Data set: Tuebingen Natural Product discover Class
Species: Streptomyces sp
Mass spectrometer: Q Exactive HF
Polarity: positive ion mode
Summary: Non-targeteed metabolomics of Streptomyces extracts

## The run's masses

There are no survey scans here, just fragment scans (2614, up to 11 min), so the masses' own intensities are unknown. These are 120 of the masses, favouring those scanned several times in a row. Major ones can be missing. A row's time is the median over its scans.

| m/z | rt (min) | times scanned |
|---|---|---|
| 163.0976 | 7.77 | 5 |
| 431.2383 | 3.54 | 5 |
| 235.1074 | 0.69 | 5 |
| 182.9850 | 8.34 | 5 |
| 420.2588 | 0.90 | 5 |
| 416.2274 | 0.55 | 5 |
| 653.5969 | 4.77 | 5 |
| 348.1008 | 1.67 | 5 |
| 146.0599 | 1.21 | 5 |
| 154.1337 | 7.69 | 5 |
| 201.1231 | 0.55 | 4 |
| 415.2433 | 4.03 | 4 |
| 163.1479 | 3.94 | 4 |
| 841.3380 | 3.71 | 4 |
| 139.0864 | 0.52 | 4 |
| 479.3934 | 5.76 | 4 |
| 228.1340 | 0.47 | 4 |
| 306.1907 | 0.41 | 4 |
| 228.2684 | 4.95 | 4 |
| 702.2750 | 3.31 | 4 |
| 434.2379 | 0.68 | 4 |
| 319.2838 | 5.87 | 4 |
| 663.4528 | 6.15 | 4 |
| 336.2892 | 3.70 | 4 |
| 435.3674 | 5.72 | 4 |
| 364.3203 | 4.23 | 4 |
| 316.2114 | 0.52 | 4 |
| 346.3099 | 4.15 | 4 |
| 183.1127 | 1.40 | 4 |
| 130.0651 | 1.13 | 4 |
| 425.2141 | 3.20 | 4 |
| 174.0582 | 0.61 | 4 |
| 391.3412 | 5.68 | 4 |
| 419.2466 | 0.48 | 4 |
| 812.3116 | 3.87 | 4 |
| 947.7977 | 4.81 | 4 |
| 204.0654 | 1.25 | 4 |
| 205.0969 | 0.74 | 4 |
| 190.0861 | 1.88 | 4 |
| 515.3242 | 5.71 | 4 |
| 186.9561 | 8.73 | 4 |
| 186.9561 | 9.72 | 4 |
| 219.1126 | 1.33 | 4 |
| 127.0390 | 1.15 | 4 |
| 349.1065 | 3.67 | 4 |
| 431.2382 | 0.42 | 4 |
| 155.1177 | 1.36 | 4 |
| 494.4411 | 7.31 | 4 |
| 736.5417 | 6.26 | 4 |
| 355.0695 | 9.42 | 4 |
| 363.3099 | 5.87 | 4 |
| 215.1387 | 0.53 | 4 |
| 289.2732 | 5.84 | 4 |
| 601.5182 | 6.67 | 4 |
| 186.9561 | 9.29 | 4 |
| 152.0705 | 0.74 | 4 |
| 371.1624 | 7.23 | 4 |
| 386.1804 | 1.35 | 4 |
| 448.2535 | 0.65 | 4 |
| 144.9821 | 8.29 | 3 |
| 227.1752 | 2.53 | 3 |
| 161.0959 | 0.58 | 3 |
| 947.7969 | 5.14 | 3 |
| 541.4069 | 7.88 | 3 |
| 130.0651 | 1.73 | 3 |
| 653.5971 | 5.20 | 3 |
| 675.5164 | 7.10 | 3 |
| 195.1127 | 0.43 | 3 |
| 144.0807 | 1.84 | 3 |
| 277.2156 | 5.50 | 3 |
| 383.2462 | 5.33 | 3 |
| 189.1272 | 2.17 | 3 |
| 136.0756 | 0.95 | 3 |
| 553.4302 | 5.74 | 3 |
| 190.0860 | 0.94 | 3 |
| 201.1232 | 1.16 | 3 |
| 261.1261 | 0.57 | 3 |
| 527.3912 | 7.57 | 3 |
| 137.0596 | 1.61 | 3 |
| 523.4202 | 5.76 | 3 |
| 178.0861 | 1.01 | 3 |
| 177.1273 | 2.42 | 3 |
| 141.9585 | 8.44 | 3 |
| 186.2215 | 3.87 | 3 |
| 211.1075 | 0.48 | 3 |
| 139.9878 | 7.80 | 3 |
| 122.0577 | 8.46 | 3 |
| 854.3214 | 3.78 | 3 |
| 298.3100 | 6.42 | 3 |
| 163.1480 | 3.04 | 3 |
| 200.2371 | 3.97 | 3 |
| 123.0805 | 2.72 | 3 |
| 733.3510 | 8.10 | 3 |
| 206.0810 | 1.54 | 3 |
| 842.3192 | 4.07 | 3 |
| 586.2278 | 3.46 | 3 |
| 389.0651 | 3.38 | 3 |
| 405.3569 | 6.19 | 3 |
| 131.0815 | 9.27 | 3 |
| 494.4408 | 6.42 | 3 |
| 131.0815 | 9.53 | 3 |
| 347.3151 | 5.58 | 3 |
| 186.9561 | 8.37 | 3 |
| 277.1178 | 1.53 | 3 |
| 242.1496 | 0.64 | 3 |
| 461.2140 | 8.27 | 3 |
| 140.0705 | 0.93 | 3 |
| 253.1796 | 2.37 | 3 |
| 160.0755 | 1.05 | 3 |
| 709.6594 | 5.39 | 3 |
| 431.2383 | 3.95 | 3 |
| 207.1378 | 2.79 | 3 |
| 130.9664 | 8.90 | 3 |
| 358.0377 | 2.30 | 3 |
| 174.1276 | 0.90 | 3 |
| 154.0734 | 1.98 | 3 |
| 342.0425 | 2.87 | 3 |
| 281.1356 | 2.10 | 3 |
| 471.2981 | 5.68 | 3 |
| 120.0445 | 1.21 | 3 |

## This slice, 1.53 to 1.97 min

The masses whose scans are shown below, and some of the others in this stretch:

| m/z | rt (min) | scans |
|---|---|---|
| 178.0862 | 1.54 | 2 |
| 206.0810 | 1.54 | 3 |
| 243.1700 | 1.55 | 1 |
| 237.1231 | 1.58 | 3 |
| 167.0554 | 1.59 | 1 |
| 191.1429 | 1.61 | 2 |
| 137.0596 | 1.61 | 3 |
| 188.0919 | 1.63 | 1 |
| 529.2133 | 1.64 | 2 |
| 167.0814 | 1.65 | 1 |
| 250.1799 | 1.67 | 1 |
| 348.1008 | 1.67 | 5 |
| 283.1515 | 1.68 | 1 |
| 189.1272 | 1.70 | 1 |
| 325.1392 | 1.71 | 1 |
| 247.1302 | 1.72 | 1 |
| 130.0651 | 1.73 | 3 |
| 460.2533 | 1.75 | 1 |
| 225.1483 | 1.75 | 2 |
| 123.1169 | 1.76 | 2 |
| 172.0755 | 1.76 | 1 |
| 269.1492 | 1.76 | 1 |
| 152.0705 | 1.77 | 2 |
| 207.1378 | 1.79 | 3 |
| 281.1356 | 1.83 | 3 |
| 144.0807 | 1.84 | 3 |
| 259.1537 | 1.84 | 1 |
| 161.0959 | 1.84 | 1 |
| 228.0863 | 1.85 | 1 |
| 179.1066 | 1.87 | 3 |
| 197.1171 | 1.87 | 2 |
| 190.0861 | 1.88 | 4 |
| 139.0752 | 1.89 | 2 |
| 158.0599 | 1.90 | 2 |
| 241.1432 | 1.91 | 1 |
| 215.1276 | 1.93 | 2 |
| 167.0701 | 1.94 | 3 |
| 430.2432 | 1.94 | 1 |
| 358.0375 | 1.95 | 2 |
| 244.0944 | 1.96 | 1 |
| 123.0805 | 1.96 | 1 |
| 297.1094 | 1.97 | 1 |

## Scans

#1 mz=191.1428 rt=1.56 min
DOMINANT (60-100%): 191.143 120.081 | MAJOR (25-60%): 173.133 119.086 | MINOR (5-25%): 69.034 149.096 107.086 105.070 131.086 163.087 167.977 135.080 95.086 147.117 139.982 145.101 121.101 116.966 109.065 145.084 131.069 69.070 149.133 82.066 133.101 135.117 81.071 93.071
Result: Precursor loses H2O to 173.133, C3H6 to 149.096, C2H6O to 145.101, C4H8 to 135.080. By mass alone: 173.133 C13H17+, 149.133 C11H17+, 149.096 C10H13O+, 147.117 C11H15+, 145.101 C11H13+, 135.117 C10H15+, 135.080 C9H11O+, 133.101 C10H13+, 131.086 C10H11+, 121.101 C9H13+, 120.081 C8H10N+, 119.086 C9H11+, 109.065 C7H9O+, 107.086 C8H11+, 105.070 C8H9+, 95.086 C7H11+. No formula scored well. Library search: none.

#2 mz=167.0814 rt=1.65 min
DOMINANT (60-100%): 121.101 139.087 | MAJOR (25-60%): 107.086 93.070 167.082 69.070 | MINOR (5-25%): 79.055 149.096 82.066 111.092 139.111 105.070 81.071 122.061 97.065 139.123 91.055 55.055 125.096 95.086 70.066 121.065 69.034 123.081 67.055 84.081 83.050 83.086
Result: Composition C8H11N2O2+; not identified further. Confidence 0.98.
Annotated peaks:
167.082 C8H11N2O2+ precursor
139.087 C7H11N2O+ (loss of CO)
122.061 C7H8NO+ (loss of CH3NO)
111.092 C6H11N2+ (loss of C2O2)
97.065 C6H9O+ (loss of C2H2N2O)
95.086 C7H11+ (loss of CN2O2)
93.070 C7H9+ (loss of CH2N2O2)
91.055 C7H7+ (loss of CH4N2O2)
84.081 C5H10N+ (loss of C3HNO2)
83.086 C6H11+ (loss of C2N2O2)
83.050 C5H7O+ (loss of C3H4N2O)
82.066 C5H8N+ (loss of C3H3NO2)
81.071 C6H9+ (loss of C2H2N2O2)
79.055 C6H7+ (loss of C2H4N2O2)
70.066 C4H8N+ (loss of C4H3NO2)
69.070 C5H9+ (loss of C3H2N2O2)
69.034 C4H5O+ (loss of C4H6N2O)
67.055 C5H7+
55.055 C4H7+

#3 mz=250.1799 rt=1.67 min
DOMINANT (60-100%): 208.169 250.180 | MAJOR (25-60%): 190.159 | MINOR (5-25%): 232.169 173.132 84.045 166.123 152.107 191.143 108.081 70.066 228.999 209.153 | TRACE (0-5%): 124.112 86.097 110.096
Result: Composition C15H24NO2+; not identified further. Confidence 0.99.
Annotated peaks:
250.180 C15H24NO2+ precursor
232.169 C15H22NO+ (loss of H2O)
209.153 C13H21O2+ (loss of C2H3N)
208.169 C13H22NO+ (loss of C2H2O)
191.143 C13H19O+ (loss of C2H5NO)
190.159 C13H20N+ (loss of C2H4O2)
173.132 C13H17+ (loss of C2H7NO2)
166.123 C10H16NO+ (loss of C5H8O)
152.107 C9H14NO+ (loss of C6H10O)
124.112 C8H14N+
110.096 C7H12N+
108.081 C7H10N+
86.097 C5H12N+
84.045 C4H6NO+
70.066 C4H8N+

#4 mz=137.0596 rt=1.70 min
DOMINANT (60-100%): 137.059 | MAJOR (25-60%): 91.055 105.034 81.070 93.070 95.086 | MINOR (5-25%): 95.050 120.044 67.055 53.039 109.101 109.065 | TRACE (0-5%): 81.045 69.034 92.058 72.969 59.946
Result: Composition C8H9O2+; not identified further. Confidence 1.00. Likely class: Benzene and substituted derivatives.
Annotated peaks:
137.059 C8H9O2+ precursor
109.065 C7H9O+ (loss of CO)
105.034 C7H5O+ (loss of CH4O)
95.050 C6H7O+ (loss of C2H2O)
93.070 C7H9+ (loss of CO2)
91.055 C7H7+ (loss of CH2O2)
81.070 C6H9+ (loss of C2O2)
69.034 C4H5O+ (loss of C4H4O)
67.055 C5H7+ (loss of C3H2O2)
53.039 C4H5+ (loss of C4H4O2)

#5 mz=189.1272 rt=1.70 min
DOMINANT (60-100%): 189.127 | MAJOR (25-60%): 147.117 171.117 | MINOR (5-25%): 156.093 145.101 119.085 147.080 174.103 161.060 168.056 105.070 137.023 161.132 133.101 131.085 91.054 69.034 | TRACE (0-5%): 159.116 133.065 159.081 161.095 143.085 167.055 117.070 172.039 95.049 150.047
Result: Composition C13H17O+; not identified further. Confidence 1.00.
Annotated peaks:
189.127 C13H17O+ precursor
174.103 C12H14O+•
171.117 C13H15+ (loss of H2O)
161.132 C12H17+ (loss of CO)
161.095 C11H13O+ (loss of C2H4)
159.116 C12H15+ (loss of CH2O)
159.081 C11H11O+ (loss of C2H6)
156.093 C12H12+•
147.117 C11H15+ (loss of C2H2O)
147.080 C10H11O+ (loss of C3H6)
145.101 C11H13+ (loss of C2H4O)
143.085 C11H11+ (loss of C2H6O)
133.101 C10H13+ (loss of C3H4O)
133.065 C9H9O+ (loss of C4H8)
131.085 C10H11+ (loss of C3H6O)
119.085 C9H11+ (loss of C4H6O)
117.070 C9H9+ (loss of C4H8O)
105.070 C8H9+ (loss of C5H8O)
95.049 C6H7O+ (loss of C7H10)
91.054 C7H7+ (loss of C6H10O)
69.034 C4H5O+

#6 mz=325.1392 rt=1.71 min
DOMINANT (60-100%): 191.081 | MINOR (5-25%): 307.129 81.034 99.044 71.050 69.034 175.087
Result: [M+H]+ of C15H20N2O6, probably Quinoxalinedione + 2Methyl +, Cc1cc2[nH]c(=O)c(=O)n(CC(O)C(O)C(O)CO)c2cc1C. Confidence 0.84. Likely class: Diazanaphthalenes.
Possible structures for C15H20N2O6 [M+H]+ (probability):
Quinoxalinedione + 2Methyl +, Cc1cc2[nH]c(=O)c(=O)n(CC(O)C(O)C(O)CO)c2cc1C 0.84
other 0.16
Annotated peaks:
307.129 C15H19N2O5+ (loss of H2O)
191.081 C10H11N2O2+ from *n1c(=O)c(=O)[nH]c2cc(C)c(C)cc21
175.087 C10H11N2O+
99.044 C5H7O2+
81.034 C5H5O+
71.050 C4H7O+
69.034 C4H5O+

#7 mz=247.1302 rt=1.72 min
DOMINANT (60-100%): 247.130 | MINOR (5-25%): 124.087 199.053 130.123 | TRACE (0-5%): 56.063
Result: Ion C13H20NaO3+, likely [M+Na]+ of C13H20O3; structure open. This ion alone may not settle the call. Confidence 0.89.

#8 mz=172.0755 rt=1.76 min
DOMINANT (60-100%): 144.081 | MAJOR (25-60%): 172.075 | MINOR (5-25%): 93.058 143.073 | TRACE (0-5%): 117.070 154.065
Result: Composition C11H10NO+; not identified further. Confidence 1.00.
Annotated peaks:
172.075 C11H10NO+ precursor
154.065 C11H8N+ (loss of H2O)
144.081 C10H10N+ (loss of CO)
117.070 C9H9+ (loss of C2HNO)
93.058 C6H7N+•

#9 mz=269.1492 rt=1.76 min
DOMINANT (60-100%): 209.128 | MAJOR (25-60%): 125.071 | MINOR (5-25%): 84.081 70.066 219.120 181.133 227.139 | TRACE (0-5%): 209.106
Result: Ion C13H21N2O4+, likely [M+H]+ of C13H20N2O4; structure open. Confidence 0.93. Likely class: Carboxylic acids and derivatives.
Annotated peaks:
227.139 C11H19N2O3+ (loss of C2H2O)
209.128 C11H17N2O2+ (loss of C2H4O2)
125.071 C6H9N2O+
84.081 C5H10N+
70.066 C4H8N+

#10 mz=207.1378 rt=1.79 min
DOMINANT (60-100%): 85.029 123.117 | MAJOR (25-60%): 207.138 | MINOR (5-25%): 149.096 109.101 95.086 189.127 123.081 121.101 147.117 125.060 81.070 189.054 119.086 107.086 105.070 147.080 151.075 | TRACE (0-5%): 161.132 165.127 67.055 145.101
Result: Composition C13H19O2+; not identified further. Confidence 0.99.
Annotated peaks:
207.138 C13H19O2+ precursor
189.127 C13H17O+ (loss of H2O)
165.127 C11H17O+ (loss of C2H2O)
161.132 C12H17+ (loss of CH2O2)
151.075 C9H11O2+ (loss of C4H8)
149.096 C10H13O+ (loss of C3H6O)
147.117 C11H15+ (loss of C2H4O2)
147.080 C10H11O+ (loss of C3H8O)
145.101 C11H13+ (loss of C2H6O2)
125.060 C7H9O2+ (loss of C6H10)
123.117 C9H15+ (loss of C4H4O2)
123.081 C8H11O+ (loss of C5H8O)
121.101 C9H13+ (loss of C4H6O2)
119.086 C9H11+ (loss of C4H8O2)
109.101 C8H13+ (loss of C5H6O2)
107.086 C8H11+
105.070 C8H9+
95.086 C7H11+
85.029 C4H5O2+
81.070 C6H9+
67.055 C5H7+

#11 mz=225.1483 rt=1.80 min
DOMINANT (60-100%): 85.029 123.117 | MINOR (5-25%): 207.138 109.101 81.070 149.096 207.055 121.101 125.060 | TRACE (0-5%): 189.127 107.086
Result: Comes out with scan 7, and together they fit one molecule, C13H20O3, as [M+Na]+ there and [M+H]+ here. That would make the ion C13H21O3+.
Annotated peaks:
207.138 C13H19O2+ (loss of H2O)
189.127 C13H17O+ (loss of 2 H2O)
149.096 C10H13O+ (loss of C3H8O2)
125.060 C7H9O2+
123.117 C9H15+
121.101 C9H13+
109.101 C8H13+
107.086 C8H11+
85.029 C4H5O2+
81.070 C6H9+

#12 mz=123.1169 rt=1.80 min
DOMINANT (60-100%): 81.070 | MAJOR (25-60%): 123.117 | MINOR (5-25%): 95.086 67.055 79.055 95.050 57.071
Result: Composition C9H15+; not identified further. Confidence 1.00.
Annotated peaks:
123.117 C9H15+ precursor
95.086 C7H11+ (loss of C2H4)
81.070 C6H9+ (loss of C3H6)
79.055 C6H7+ (loss of C3H8)
67.055 C5H7+ (loss of C4H8)
57.071 C4H9+ (loss of C5H6)

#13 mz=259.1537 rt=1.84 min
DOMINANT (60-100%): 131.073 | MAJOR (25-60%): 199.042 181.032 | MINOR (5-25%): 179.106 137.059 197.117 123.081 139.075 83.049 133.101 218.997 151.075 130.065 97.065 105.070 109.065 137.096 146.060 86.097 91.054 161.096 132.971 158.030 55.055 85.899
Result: Composition C13H23O5+; not identified further. This ion alone may not settle the call. Some main peaks are unassigned, so the spectrum may be mixed.

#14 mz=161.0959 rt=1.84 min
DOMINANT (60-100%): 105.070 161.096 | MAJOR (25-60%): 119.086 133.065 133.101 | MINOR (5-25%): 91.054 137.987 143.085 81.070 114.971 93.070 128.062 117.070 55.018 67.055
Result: Composition C11H13O+; not identified further. Confidence 0.99.
Annotated peaks:
161.096 C11H13O+ precursor
143.085 C11H11+ (loss of H2O)
133.101 C10H13+ (loss of CO)
133.065 C9H9O+ (loss of C2H4)
119.086 C9H11+ (loss of C2H2O)
117.070 C9H9+ (loss of C2H4O)
105.070 C8H9+ (loss of C3H4O)
93.070 C7H9+ (loss of C4H4O)
91.054 C7H7+ (loss of C4H6O)
81.070 C6H9+ (loss of C5H4O)
67.055 C5H7+ (loss of C6H6O)
55.018 C3H3O+

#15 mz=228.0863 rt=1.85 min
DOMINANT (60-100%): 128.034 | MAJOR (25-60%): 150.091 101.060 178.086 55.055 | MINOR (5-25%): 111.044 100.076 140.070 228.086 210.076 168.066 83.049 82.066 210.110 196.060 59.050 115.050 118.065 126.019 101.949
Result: Composition C10H14NO5+; not identified further. Confidence 0.98.
Annotated peaks:
228.086 C10H14NO5+ precursor
210.076 C10H12NO4+ (loss of H2O)
196.060 C9H10NO4+ (loss of CH4O)
168.066 C8H10NO3+ (loss of C2H4O2)
150.091 C9H12NO+ (loss of CH2O4)
140.070 C7H10NO2+ (loss of C3H4O3)
128.034 C5H6NO3+
126.019 C5H4NO3+
118.065 C8H8N+
111.044 C6H7O2+
101.060 C5H9O2+
100.076 C5H10NO+
83.049 C5H7O+
82.066 C5H8N+
59.050 C3H7O+
55.055 C4H7+

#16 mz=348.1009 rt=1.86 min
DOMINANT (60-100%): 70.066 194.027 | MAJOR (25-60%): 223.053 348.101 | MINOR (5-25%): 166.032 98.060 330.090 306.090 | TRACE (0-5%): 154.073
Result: Ion C16H18N3O4S+, likely [M+H]+ of C16H17N3O4S; structure open. Confidence 0.98.
Annotated peaks:
348.101 C16H18N3O4S+ precursor
306.090 C14H16N3O3S+ (loss of C2H2O)
223.053 C10H11N2O2S+
194.027 C9H8NO2S+
166.032 C8H8NOS+
98.060 C5H8NO+
70.066 C4H8N+

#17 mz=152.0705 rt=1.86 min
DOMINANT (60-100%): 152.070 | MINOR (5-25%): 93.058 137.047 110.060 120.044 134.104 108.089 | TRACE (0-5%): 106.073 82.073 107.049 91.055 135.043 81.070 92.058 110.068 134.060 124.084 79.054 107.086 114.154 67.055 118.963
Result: Ion C8H10NO2+, likely [M+H]+ of C8H9NO2; structure open. Confidence 0.93.
Possible structures for C8H9NO2 [M+H]+ (probability):
4-(Methylamino)benzoic acid, CNc1ccc(C(=O)O)cc1 0.32
COC(O)=C1C=CC(=N)C=C1 0.05
4-methoxyimino-3-methylcyclohexa-2,5-dien-1-one, CON=C1C=CC(=O)C=C1C 0.03
other 0.60
Annotated peaks:
152.070 C8H10NO2+ precursor
137.047 C7H7NO2+•
135.043 C8H7O2+ (loss of NH3)
134.060 C8H8NO+ (loss of H2O)
120.044 C7H6NO+ (loss of CH4O)
110.060 C6H8NO+ (loss of C2H2O)
107.049 C7H7O+ (loss of CH3NO)
93.058 C6H7N+•
91.055 C7H7+ (loss of CH3NO2)
81.070 C6H9+ (loss of C2HNO2)
79.054 C6H7+ (loss of C2H3NO2)
67.055 C5H7+ (loss of C3H3NO2)

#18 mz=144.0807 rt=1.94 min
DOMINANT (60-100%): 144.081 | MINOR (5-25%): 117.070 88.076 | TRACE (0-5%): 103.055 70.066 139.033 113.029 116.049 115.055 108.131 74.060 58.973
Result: Composition C10H10N+; not identified further. Confidence 1.00.
Annotated peaks:
144.081 C10H10N+ precursor
117.070 C9H9+ (loss of HCN)
116.049 C8H6N+ (loss of C2H4)
115.055 C9H7+ (loss of CH3N)
103.055 C8H7+ (loss of C2H3N)

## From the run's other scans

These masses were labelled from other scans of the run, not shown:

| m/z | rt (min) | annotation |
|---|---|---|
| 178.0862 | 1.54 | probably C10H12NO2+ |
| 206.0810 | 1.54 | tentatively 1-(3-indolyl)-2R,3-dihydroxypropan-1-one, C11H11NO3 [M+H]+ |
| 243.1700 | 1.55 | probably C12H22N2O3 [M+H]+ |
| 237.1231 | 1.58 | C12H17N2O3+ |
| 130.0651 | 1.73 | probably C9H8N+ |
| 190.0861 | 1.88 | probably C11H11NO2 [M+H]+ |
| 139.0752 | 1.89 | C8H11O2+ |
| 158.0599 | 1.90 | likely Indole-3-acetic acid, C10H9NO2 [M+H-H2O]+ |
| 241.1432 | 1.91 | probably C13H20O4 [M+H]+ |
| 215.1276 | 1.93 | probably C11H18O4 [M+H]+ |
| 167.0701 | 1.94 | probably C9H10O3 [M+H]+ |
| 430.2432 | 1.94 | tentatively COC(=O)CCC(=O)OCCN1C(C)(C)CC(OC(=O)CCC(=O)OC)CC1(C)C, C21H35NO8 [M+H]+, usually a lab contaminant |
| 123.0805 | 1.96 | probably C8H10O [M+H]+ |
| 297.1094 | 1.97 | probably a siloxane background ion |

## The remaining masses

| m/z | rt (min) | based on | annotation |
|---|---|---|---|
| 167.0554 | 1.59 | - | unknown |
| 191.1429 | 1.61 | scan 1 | unknown |
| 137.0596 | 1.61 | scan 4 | C8H9O2+ |
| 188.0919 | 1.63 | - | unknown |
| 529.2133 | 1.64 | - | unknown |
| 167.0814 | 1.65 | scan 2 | C8H11N2O2+ |
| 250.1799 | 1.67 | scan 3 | C15H24NO2+ |
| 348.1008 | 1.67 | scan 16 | probably C16H17N3O4S [M+H]+ |
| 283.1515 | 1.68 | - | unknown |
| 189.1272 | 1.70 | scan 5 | C13H17O+ |
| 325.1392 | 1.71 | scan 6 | likely Quinoxalinedione + 2Methyl +, C15H20N2O6 [M+H]+ |
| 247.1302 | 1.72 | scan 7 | probably C13H20O3 [M+Na]+ |
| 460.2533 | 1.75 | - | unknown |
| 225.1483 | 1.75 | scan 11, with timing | probably [M+H]+ of the molecule that gives 247.1302 (C13H20O3) |
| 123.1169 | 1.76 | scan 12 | C9H15+ |
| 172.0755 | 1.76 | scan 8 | C11H10NO+ |
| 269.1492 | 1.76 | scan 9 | probably C13H20N2O4 [M+H]+ |
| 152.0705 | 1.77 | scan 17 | probably C8H9NO2 [M+H]+ |
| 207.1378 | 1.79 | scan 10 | C13H19O2+ |
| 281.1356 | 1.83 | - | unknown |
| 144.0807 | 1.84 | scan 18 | C10H10N+ |
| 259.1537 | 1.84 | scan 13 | probably C13H23O5+ (the spectrum may be mixed) |
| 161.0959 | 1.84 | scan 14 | C11H13O+ |
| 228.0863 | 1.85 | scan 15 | C10H14NO5+ |
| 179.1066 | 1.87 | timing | probably [M+H-2H2O]+ of the molecule that gives 215.1276 (C11H18O4) |
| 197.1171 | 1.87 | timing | probably [M+H-H2O]+ of the molecule that gives 215.1276 (C11H18O4) |
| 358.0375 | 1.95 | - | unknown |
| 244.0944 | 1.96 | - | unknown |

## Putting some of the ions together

- At 1.72 min, 2 masses probably come from one molecule, C13H20O3: 247.1302 [M+Na]+ and 225.1483 [M+H]+.
- At 1.93 min, 3 masses probably come from one molecule, C11H18O4: 215.1276 [M+H]+, 197.1171 [M+H-H2O]+ and 179.1066 [M+H-2H2O]+.